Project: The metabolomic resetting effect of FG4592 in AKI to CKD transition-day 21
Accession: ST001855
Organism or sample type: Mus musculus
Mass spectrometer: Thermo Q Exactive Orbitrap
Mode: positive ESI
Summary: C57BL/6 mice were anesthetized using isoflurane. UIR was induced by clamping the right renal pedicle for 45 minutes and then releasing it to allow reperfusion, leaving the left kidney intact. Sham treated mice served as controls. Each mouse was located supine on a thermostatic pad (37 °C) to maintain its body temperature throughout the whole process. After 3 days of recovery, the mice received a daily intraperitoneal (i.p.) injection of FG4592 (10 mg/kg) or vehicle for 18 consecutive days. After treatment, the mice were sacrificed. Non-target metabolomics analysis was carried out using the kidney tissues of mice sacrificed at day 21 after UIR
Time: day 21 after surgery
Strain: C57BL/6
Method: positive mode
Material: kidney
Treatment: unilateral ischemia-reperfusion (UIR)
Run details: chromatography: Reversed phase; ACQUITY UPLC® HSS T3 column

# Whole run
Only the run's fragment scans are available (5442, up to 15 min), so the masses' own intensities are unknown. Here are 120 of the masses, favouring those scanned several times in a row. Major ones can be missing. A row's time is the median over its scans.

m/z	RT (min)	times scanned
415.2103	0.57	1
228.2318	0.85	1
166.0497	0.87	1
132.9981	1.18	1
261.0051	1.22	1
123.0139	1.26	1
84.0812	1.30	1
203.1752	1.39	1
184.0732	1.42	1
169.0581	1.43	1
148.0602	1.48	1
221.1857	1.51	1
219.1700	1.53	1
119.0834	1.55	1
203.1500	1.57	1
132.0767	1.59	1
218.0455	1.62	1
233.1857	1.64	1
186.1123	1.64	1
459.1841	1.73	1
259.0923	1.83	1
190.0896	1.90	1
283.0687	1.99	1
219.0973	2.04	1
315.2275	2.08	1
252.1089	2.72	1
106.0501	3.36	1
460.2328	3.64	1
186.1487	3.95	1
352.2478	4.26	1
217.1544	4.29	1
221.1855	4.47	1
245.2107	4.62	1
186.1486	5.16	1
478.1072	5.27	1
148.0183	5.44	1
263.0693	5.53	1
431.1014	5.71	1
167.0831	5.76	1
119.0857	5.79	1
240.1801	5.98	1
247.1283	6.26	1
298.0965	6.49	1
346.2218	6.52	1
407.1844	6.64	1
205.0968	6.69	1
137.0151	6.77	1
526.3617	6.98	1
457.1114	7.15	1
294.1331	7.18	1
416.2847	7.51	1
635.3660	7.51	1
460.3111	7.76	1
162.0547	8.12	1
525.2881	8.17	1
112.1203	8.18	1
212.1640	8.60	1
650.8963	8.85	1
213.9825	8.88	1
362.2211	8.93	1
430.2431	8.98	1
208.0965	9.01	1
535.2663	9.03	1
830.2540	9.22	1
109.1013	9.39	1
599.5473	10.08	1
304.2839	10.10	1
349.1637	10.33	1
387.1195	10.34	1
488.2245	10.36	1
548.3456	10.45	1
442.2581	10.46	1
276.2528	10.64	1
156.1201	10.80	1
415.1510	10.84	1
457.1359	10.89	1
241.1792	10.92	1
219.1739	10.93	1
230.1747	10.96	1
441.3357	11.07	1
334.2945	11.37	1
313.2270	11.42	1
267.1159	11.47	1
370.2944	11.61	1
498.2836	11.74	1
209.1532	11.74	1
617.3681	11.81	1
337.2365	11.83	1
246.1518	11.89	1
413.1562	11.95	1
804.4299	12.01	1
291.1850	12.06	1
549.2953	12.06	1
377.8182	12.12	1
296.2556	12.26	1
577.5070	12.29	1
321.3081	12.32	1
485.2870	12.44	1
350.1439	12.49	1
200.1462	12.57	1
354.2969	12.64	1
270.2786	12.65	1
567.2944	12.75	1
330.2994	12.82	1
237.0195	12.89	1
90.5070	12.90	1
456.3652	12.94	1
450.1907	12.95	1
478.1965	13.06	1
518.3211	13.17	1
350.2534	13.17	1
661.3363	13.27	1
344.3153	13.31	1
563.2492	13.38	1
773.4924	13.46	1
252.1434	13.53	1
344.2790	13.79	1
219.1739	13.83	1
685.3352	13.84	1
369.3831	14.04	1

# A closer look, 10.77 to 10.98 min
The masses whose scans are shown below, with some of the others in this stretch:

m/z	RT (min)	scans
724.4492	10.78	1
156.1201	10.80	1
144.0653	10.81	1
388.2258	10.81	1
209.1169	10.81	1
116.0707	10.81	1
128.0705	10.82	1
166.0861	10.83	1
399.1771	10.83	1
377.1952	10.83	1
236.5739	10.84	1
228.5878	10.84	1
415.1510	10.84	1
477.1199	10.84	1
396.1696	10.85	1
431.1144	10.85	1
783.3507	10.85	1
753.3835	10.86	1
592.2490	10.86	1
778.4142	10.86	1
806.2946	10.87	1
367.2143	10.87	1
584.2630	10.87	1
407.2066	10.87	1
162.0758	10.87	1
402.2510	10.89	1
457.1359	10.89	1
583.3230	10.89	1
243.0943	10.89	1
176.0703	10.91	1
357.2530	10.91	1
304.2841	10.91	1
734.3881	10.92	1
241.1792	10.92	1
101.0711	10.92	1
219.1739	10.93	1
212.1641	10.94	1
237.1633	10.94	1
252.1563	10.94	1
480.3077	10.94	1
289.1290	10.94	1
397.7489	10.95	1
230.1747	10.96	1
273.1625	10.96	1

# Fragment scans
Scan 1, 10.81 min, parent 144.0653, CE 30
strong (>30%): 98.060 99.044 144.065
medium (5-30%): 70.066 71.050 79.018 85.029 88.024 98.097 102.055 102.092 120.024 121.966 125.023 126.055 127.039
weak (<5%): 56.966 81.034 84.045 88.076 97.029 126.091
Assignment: Ion formula C6H10NO3+; adduct and structure open. (p = 0.98).
Peak assignments: 70.066: C4H8N+ (C2H2O3 lost); 71.050: C4H7O+ (C2H3NO2 lost); 79.018: C5H3O+; 84.045: C4H6NO+ (C2H4O2 lost); 85.029: C4H5O2+ (C2H5NO lost); 97.029: C5H5O2+ (CH5NO lost); 98.060: C5H8NO+ (CH2O2 lost); 99.044: C5H7O2+ (CH3NO lost); 102.055: C4H8NO2+ (C2H2O lost); 126.055: C6H8NO2+ (H2O lost); 127.039: C6H7O3+ (NH3 lost); 144.065: C6H10NO3+ precursor

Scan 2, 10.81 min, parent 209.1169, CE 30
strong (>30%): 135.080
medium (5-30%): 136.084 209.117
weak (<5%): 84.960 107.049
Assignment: Ion formula C12H17O3+; adduct and structure open. (p = 0.99).
Peak assignments: 107.049: C7H7O+ (C5H10O2 lost); 135.080: C9H11O+ (C3H6O2 lost); 209.117: C12H17O3+ precursor

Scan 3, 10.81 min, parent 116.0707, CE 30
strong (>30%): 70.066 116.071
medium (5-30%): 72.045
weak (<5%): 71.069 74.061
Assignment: Ion formula C5H10NO2+; adduct and structure open. (p = 1.00). Likely class: Carboxylic acids and derivatives.
Peak assignments: 70.066: C4H8N+ (CH2O2 lost); 72.045: C3H6NO+ (C2H4O lost); 116.071: C5H10NO2+ precursor

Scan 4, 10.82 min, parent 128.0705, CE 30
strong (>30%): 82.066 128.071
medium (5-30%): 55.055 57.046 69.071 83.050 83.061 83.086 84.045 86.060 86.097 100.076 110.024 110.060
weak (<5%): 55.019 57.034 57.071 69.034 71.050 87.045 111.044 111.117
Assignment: Ion formula C6H10NO2+; adduct and structure open. (p = 1.00).
Peak assignments: 55.019: C3H3O+ (C3H7NO lost); 55.055: C4H7+ (C2H3NO2 lost); 57.034: C3H5O+ (C3H5NO lost); 57.071: C4H9+ (C2HNO2 lost); 69.034: C4H5O+ (C2H5NO lost); 69.071: C5H9+ (CHNO2 lost); 71.050: C4H7O+ (C2H3NO lost); 82.066: C5H8N+ (CH2O2 lost); 83.050: C5H7O+ (CH3NO lost); 84.045: C4H6NO+ (C2H4O lost); 86.060: C4H8NO+ (C2H2O lost); 87.045: C4H7O2+ (C2H3N lost); 100.076: C5H10NO+ (CO lost); 110.060: C6H8NO+ (H2O lost); 111.044: C6H7O2+ (NH3 lost); 128.071: C6H10NO2+ precursor

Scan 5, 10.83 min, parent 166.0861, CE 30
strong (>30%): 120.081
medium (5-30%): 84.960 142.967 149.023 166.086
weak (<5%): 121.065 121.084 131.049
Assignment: Ion formula C9H12NO2+; adduct and structure open. (p = 1.00). Likely class: Carboxylic acids and derivatives.
Peak assignments: 120.081: C8H10N+ (CH2O2 lost); 166.086: C9H12NO2+ precursor

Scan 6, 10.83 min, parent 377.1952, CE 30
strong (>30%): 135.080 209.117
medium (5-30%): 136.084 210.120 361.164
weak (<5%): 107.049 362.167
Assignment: [M+H]+ of C21H28O6, probably Bisphenol A bis(2,3-dihydroxypropyl) ether, CC(C)(c1ccc(OCC(O)CO)cc1)c1ccc(OCC(O)CO)cc1. (p = 0.85). Likely class: Benzene and substituted derivatives.
Peak assignments: 135.080: C9H11O+; 209.117: C12H17O3+ (piece *C(C)(C)c1ccc(OCC(O)CO)cc1); 361.164: C20H25O6+ (CH4 lost)
Possible structures for C21H28O6 [M+H]+ (probability): Bisphenol A bis(2,3-dihydroxypropyl) ether, CC(C)(c1ccc(OCC(O)CO)cc1)c1ccc(OCC(O)CO)cc1: 0.85; something else: 0.15

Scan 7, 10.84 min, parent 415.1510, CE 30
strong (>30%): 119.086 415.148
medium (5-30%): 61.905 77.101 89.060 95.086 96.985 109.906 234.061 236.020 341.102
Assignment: Elutes with scan 6, and together they fit one molecule, C21H28O6, as [M+H]+ there and [M+K]+ here. Going by this scan only: Low-mass fragments fit 119.086 C9H11+, 95.086 C7H11+, 89.060 C4H9O2+. Often a marker: 89.060 (polyethylene glycol unit); isomers are possible. No confident formula. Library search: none.

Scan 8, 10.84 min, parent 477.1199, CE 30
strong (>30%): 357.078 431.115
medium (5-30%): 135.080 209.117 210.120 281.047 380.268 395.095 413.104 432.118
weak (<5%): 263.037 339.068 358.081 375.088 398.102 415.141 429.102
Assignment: Losses from the precursor: CH2O2 to 431.115. Low-mass fragments fit 135.080 C9H11O+. No confident formula. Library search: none.

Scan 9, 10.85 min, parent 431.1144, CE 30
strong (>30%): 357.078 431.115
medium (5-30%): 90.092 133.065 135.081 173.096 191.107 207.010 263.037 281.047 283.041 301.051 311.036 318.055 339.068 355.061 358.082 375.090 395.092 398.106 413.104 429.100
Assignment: Low-mass fragments fit 135.081 C9H11O+, 133.065 C9H9O+, 90.092 C4H12NO+. No confident formula. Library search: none.

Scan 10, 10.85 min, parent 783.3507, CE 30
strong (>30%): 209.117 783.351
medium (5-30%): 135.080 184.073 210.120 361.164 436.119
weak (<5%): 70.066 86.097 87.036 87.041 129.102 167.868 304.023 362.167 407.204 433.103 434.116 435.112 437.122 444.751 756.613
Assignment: Low-mass fragments fit 135.080 C9H11O+, 86.097 C5H12N+. No confident formula. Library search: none.

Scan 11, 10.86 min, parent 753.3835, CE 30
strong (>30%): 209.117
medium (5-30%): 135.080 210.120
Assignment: Comes out with scan 6, and the two masses fit one molecule, C21H28O6, as [M+H]+ there and [2M+H]+ here. Tentatively Bisphenol A bis(2,3-dihydroxypropyl) ether, CC(C)(c1ccc(OCC(O)CO)cc1)c1ccc(OCC(O)CO)cc1 (C21H28O6, [2M+H]+). Another ion of the same compound would help confirm this. (p = 0.52).
Peak assignments: 135.080: C9H11O+; 209.117: C12H17O3+

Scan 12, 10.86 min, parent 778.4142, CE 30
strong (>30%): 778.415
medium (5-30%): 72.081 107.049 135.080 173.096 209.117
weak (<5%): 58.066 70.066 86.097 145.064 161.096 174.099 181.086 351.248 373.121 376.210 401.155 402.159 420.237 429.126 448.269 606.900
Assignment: Low-mass fragments fit 161.096 C11H13O+, 135.080 C9H11O+, 107.049 C7H7O+, 86.097 C5H12N+, 72.081 C4H10N+, 70.066 C4H8N+. No confident formula. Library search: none.

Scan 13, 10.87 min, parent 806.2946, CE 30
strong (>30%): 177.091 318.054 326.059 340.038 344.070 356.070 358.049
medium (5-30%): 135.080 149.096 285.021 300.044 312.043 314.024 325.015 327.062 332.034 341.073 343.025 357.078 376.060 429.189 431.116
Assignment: Low-mass fragments fit 149.096 C10H13O+, 135.080 C9H11O+. No confident formula. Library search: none.

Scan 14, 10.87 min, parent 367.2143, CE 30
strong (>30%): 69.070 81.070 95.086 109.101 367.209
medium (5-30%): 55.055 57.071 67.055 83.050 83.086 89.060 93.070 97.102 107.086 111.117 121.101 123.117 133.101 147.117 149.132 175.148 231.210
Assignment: Low-mass fragments fit 149.132 C11H17+, 147.117 C11H15+, 123.117 C9H15+, 121.101 C9H13+, 111.117 C8H15+, 109.101 C8H13+, 107.086 C8H11+, 97.102 C7H13+, 95.086 C7H11+, 93.070 C7H9+, 89.060 C4H9O2+, 83.086 C6H11+, 83.050 C5H7O+, 81.070 C6H9+, 69.070 C5H9+, 57.071 C4H9+. Often a marker: 89.060 (polyethylene glycol unit); isomers are possible. Tentative formulas, best first: C17H35O6S+, score 0.28. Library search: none.

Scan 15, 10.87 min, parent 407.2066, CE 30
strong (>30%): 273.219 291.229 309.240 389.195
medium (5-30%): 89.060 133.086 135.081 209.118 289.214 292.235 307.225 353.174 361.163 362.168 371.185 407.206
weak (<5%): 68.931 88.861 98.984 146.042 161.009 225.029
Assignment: Low-mass fragments fit 135.081 C9H11O+, 133.086 C6H13O3+, 89.060 C4H9O2+. No confident formula. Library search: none.

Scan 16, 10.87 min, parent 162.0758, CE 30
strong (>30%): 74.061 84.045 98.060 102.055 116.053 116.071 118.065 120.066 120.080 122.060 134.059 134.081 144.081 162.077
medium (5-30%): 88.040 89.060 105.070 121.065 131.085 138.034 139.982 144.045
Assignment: C6H12NO4+; most likely C6H11NO4 as [M+H]+. No structure assigned. (p = 0.93). Likely class: Carboxylic acids and derivatives.
Peak assignments: 74.061: C3H8NO+ (C3H4O3 lost); 84.045: C4H6NO+ (C2H6O3 lost); 88.040: C3H6NO2+ (C3H6O2 lost); 89.060: C4H9O2+ (C2H3NO2 lost); 98.060: C5H8NO+ (CH2O2 + H2O lost); 102.055: C4H8NO2+ (C2H4O2 lost); 116.071: C5H10NO2+ (CH2O2 lost); 120.066: C4H10NO3+ (C2H2O lost); 134.081: C5H12NO3+ (CO lost); 162.077: C6H12NO4+ precursor

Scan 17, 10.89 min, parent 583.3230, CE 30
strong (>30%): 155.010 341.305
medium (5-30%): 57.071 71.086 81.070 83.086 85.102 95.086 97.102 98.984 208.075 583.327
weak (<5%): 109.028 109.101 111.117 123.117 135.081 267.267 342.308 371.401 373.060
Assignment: Probably LPI 18:0, C27H53O12P, as [M+H-H2O]+. (p = 0.81).
Peak assignments: 57.071: C4H9+; 71.086: C5H11+; 81.070: C6H9+; 83.086: C6H11+; 85.102: C6H13+; 95.086: C7H11+; 97.102: C7H13+; 98.984: H4O4P+; 109.101: C8H13+; 111.117: C8H15+; 155.010: C3H8O5P+; 583.327: C27H52O11P+ precursor

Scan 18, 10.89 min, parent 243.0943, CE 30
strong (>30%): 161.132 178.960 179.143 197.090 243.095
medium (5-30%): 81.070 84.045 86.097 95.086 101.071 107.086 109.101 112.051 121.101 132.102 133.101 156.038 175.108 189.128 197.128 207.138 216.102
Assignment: Losses from the precursor: CH2O2 to 197.090. Low-mass fragments fit 101.071 C4H9N2O+, 86.097 C5H12N+, 84.045 C4H6NO+. Often a marker: 86.097 (leucine or isoleucine immonium), 84.045 (glutamate or glutamine fragment); isomers are possible. No confident formula. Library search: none.

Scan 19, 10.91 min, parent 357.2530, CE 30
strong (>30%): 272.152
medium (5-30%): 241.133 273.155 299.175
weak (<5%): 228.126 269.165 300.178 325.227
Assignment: Ion formula C22H33N2O2+; adduct and structure open. (p = 0.94).
Peak assignments: 241.133: C15H17N2O+ (C7H16O lost); 272.152: C16H20N2O2+•; 299.175: C18H23N2O2+ (C4H10 lost)

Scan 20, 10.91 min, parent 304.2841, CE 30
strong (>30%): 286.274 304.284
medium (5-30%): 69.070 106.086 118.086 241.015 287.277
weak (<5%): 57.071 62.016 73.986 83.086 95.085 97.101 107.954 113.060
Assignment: C17H38NO3+; most likely C17H37NO3 as [M+H]+. No structure assigned. (p = 0.91). Likely class: Organonitrogen compounds.
Peak assignments: 69.070: C5H9+; 97.101: C7H13+; 106.086: C4H12NO2+ (C13H26O lost); 113.060: C6H9O2+; 118.086: C5H12NO2+ (C12H26O lost); 286.274: C17H36NO2+ (H2O lost); 304.284: C17H38NO3+ precursor
Possible structures for C17H37NO3 [M+H]+ (probability): CCCCCCCCCCCC(O)CN(CCO)CCO (in silico): 0.14; CCCCCCCCCC(O)CCCN(CCO)CCO (in silico): 0.03; something else: 0.83

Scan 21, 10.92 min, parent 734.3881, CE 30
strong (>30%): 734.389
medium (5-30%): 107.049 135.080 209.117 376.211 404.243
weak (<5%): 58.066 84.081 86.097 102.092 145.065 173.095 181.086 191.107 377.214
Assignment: Low-mass fragments fit 135.080 C9H11O+, 107.049 C7H7O+, 102.092 C5H12NO+, 86.097 C5H12N+, 84.081 C5H10N+. Often a marker: 84.081 (lysine or pipecolate immonium); isomers are possible. Tentative formulas, best first: C34H60N3O12S+, score 0.17. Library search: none.

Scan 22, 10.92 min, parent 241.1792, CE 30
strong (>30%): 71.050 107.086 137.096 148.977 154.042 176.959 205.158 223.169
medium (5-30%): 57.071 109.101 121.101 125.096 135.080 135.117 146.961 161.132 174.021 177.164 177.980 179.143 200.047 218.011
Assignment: C14H25O3+; most likely C14H24O3 as [M+H]+. No structure assigned.

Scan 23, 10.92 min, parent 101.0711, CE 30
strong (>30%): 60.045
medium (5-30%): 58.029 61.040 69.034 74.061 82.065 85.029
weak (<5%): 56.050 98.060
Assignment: Ion formula C4H9N2O+; adduct and structure open. (p = 0.99).
Peak assignments: 56.050: C3H6N+ (CH3NO lost); 58.029: C2H4NO+ (C2H5N lost); 60.045: C2H6NO+ (C2H3N lost); 74.061: C3H8NO+ (HCN lost)

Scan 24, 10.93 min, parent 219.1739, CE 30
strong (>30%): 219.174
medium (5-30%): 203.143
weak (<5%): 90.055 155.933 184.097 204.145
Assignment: Ion formula C15H23O+; adduct and structure open. (p = 0.96).
Peak assignments: 203.143: C14H19O+ (CH4 lost); 219.174: C15H23O+ precursor

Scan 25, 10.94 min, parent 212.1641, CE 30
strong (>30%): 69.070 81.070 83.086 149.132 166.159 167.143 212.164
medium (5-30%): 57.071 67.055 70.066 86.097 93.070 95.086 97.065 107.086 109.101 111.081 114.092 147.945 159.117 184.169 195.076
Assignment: Ion formula C12H22NO2+; adduct and structure open. (p = 1.00).
Peak assignments: 57.071: C4H9+ (C8H13NO2 lost); 67.055: C5H7+ (C7H15NO2 lost); 69.070: C5H9+ (C7H13NO2 lost); 70.066: C4H8N+ (C8H14O2 lost); 81.070: C6H9+ (C6H13NO2 lost); 83.086: C6H11+ (C6H11NO2 lost); 86.097: C5H12N+ (C7H10O2 lost); 93.070: C7H9+ (C5H13NO2 lost); 95.086: C7H11+ (C5H11NO2 lost); 97.065: C6H9O+ (C6H13NO lost); 107.086: C8H11+ (C4H11NO2 lost); 109.101: C8H13+ (C4H9NO2 lost); 111.081: C7H11O+ (C5H11NO lost); 114.092: C6H12NO+ (C6H10O lost); 149.132: C11H17+ (CH5NO2 lost); 159.117: C12H15+ (2 H2O + NH3 lost); 166.159: C11H20N+ (CH2O2 lost); 167.143: C11H19O+ (CH3NO lost); 212.164: C12H22NO2+ precursor

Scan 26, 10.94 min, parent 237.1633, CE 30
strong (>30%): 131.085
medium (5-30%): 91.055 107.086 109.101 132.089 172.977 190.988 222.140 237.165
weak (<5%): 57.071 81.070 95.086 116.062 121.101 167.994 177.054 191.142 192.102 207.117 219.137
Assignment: Ion formula C18H21+; adduct and structure open. (p = 0.99).
Peak assignments: 91.055: C7H7+ (C11H14 lost); 107.086: C8H11+ (C10H10 lost); 109.101: C8H13+ (C10H8 lost); 131.085: C10H11+ (C8H10 lost); 222.140: C17H18+•; 237.165: C18H21+ precursor
Possible structures (probability): 1,1-bis(3,5-dimethylphenyl)ethanol, Cc1cc(C)cc(C(C)(O)c2cc(C)cc(C)c2)c1 as [M+H-H2O]+: 0.08; 4-[1-(3,4-dimethylphenyl)ethenyl]-1,2-dimethylbenzene, C=C(c1ccc(C)c(C)c1)c1ccc(C)c(C)c1 as [M+H]+: 0.05; 1-[1-(3,5-dimethylphenyl)ethenyl]-3,5-dimethylbenzene, C=C(c1cc(C)cc(C)c1)c1cc(C)cc(C)c1 as [M+H]+: 0.04; 1,1-bis(2,5-dimethylphenyl)ethanol, Cc1ccc(C)c(C(C)(O)c2cc(C)ccc2C)c1 as [M+H-H2O]+: 0.03; something else: 0.80

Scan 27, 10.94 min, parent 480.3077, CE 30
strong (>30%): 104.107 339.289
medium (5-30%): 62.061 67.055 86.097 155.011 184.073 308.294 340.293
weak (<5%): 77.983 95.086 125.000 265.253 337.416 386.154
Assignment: Ion formula C23H47NO7P+; adduct and structure open. (p = 1.00). Likely class: Glycerophospholipids.
Peak assignments: 62.061: C2H8NO+; 67.055: C5H7+; 86.097: C5H12N+; 95.086: C7H11+; 104.107: C5H14NO+; 125.000: C2H6O4P+; 155.011: C3H8O5P+; 184.073: C5H15NO4P+; 265.253: C18H33O+; 308.294: C20H38NO+ (C3H9O6P lost)

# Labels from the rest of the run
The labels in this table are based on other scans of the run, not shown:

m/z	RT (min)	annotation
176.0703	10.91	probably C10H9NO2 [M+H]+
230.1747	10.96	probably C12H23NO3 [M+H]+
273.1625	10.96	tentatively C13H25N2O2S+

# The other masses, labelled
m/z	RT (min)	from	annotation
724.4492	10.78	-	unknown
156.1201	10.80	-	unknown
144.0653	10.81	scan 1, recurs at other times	C6H10NO3+ (perhaps background, or a peak's tail)
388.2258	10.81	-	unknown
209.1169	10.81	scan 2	C12H17O3+
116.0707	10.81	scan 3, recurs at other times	C5H10NO2+ (perhaps background, or a peak's tail)
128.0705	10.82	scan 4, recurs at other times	C6H10NO2+ (perhaps background, or a peak's tail)
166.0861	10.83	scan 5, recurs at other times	C9H12NO2+ (perhaps background, or a peak's tail)
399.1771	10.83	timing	probably [M+Na]+ of the molecule that gives 377.1952 (likely Bisphenol A bis(2,3-dihydroxypropyl) ether), usually a lab contaminant
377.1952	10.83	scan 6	likely Bisphenol A bis(2,3-dihydroxypropyl) ether, C21H28O6 [M+H]+, usually a lab contaminant
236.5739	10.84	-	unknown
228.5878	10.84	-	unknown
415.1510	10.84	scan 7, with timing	probably [M+K]+ of the molecule that gives 377.1952 (likely Bisphenol A bis(2,3-dihydroxypropyl) ether), usually a lab contaminant
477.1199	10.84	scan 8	unknown
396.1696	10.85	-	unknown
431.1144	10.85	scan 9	unknown
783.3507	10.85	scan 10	unknown
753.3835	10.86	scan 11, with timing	probably [2M+H]+ of the molecule that gives 377.1952 (likely Bisphenol A bis(2,3-dihydroxypropyl) ether), usually a lab contaminant
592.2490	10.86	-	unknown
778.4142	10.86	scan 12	unknown
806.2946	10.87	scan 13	unknown
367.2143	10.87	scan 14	unknown
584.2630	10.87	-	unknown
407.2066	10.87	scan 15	unknown
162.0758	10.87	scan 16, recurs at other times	probably C6H11NO4 [M+H]+ (perhaps background, or a peak's tail)
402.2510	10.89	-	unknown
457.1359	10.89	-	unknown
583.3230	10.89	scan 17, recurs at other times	likely LPI 18:0, C27H53O12P [M+H-H2O]+ (perhaps background, or a peak's tail)
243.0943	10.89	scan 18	unknown
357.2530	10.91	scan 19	C22H33N2O2+
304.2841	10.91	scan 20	probably C17H37NO3 [M+H]+
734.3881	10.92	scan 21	unknown
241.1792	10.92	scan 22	probably C14H24O3 [M+H]+
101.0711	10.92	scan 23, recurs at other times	C4H9N2O+ (perhaps background, or a peak's tail)
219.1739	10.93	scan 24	C15H23O+
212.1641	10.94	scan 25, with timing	probably [M+H-H2O]+ of the molecule that gives 230.1747 (C12H23NO3)
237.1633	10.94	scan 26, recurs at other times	C18H21+ (perhaps background, or a peak's tail)
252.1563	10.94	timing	probably [M+Na]+ of the molecule that gives 230.1747 (C12H23NO3)
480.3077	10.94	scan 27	C23H47NO7P+
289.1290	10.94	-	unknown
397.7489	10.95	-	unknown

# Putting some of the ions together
- At 10.83 min, 4 masses probably come from one molecule, likely Bisphenol A bis(2,3-dihydroxypropyl) ether (C21H28O6), usually a lab contaminant: 377.1952 [M+H]+, 399.1771 [M+Na]+, 415.1510 [M+K]+ and 753.3835 [2M+H]+.
- At 10.96 min, 3 masses probably come from one molecule, C12H23NO3: 230.1747 [M+H]+, 252.1563 [M+Na]+ and 212.1641 [M+H-H2O]+.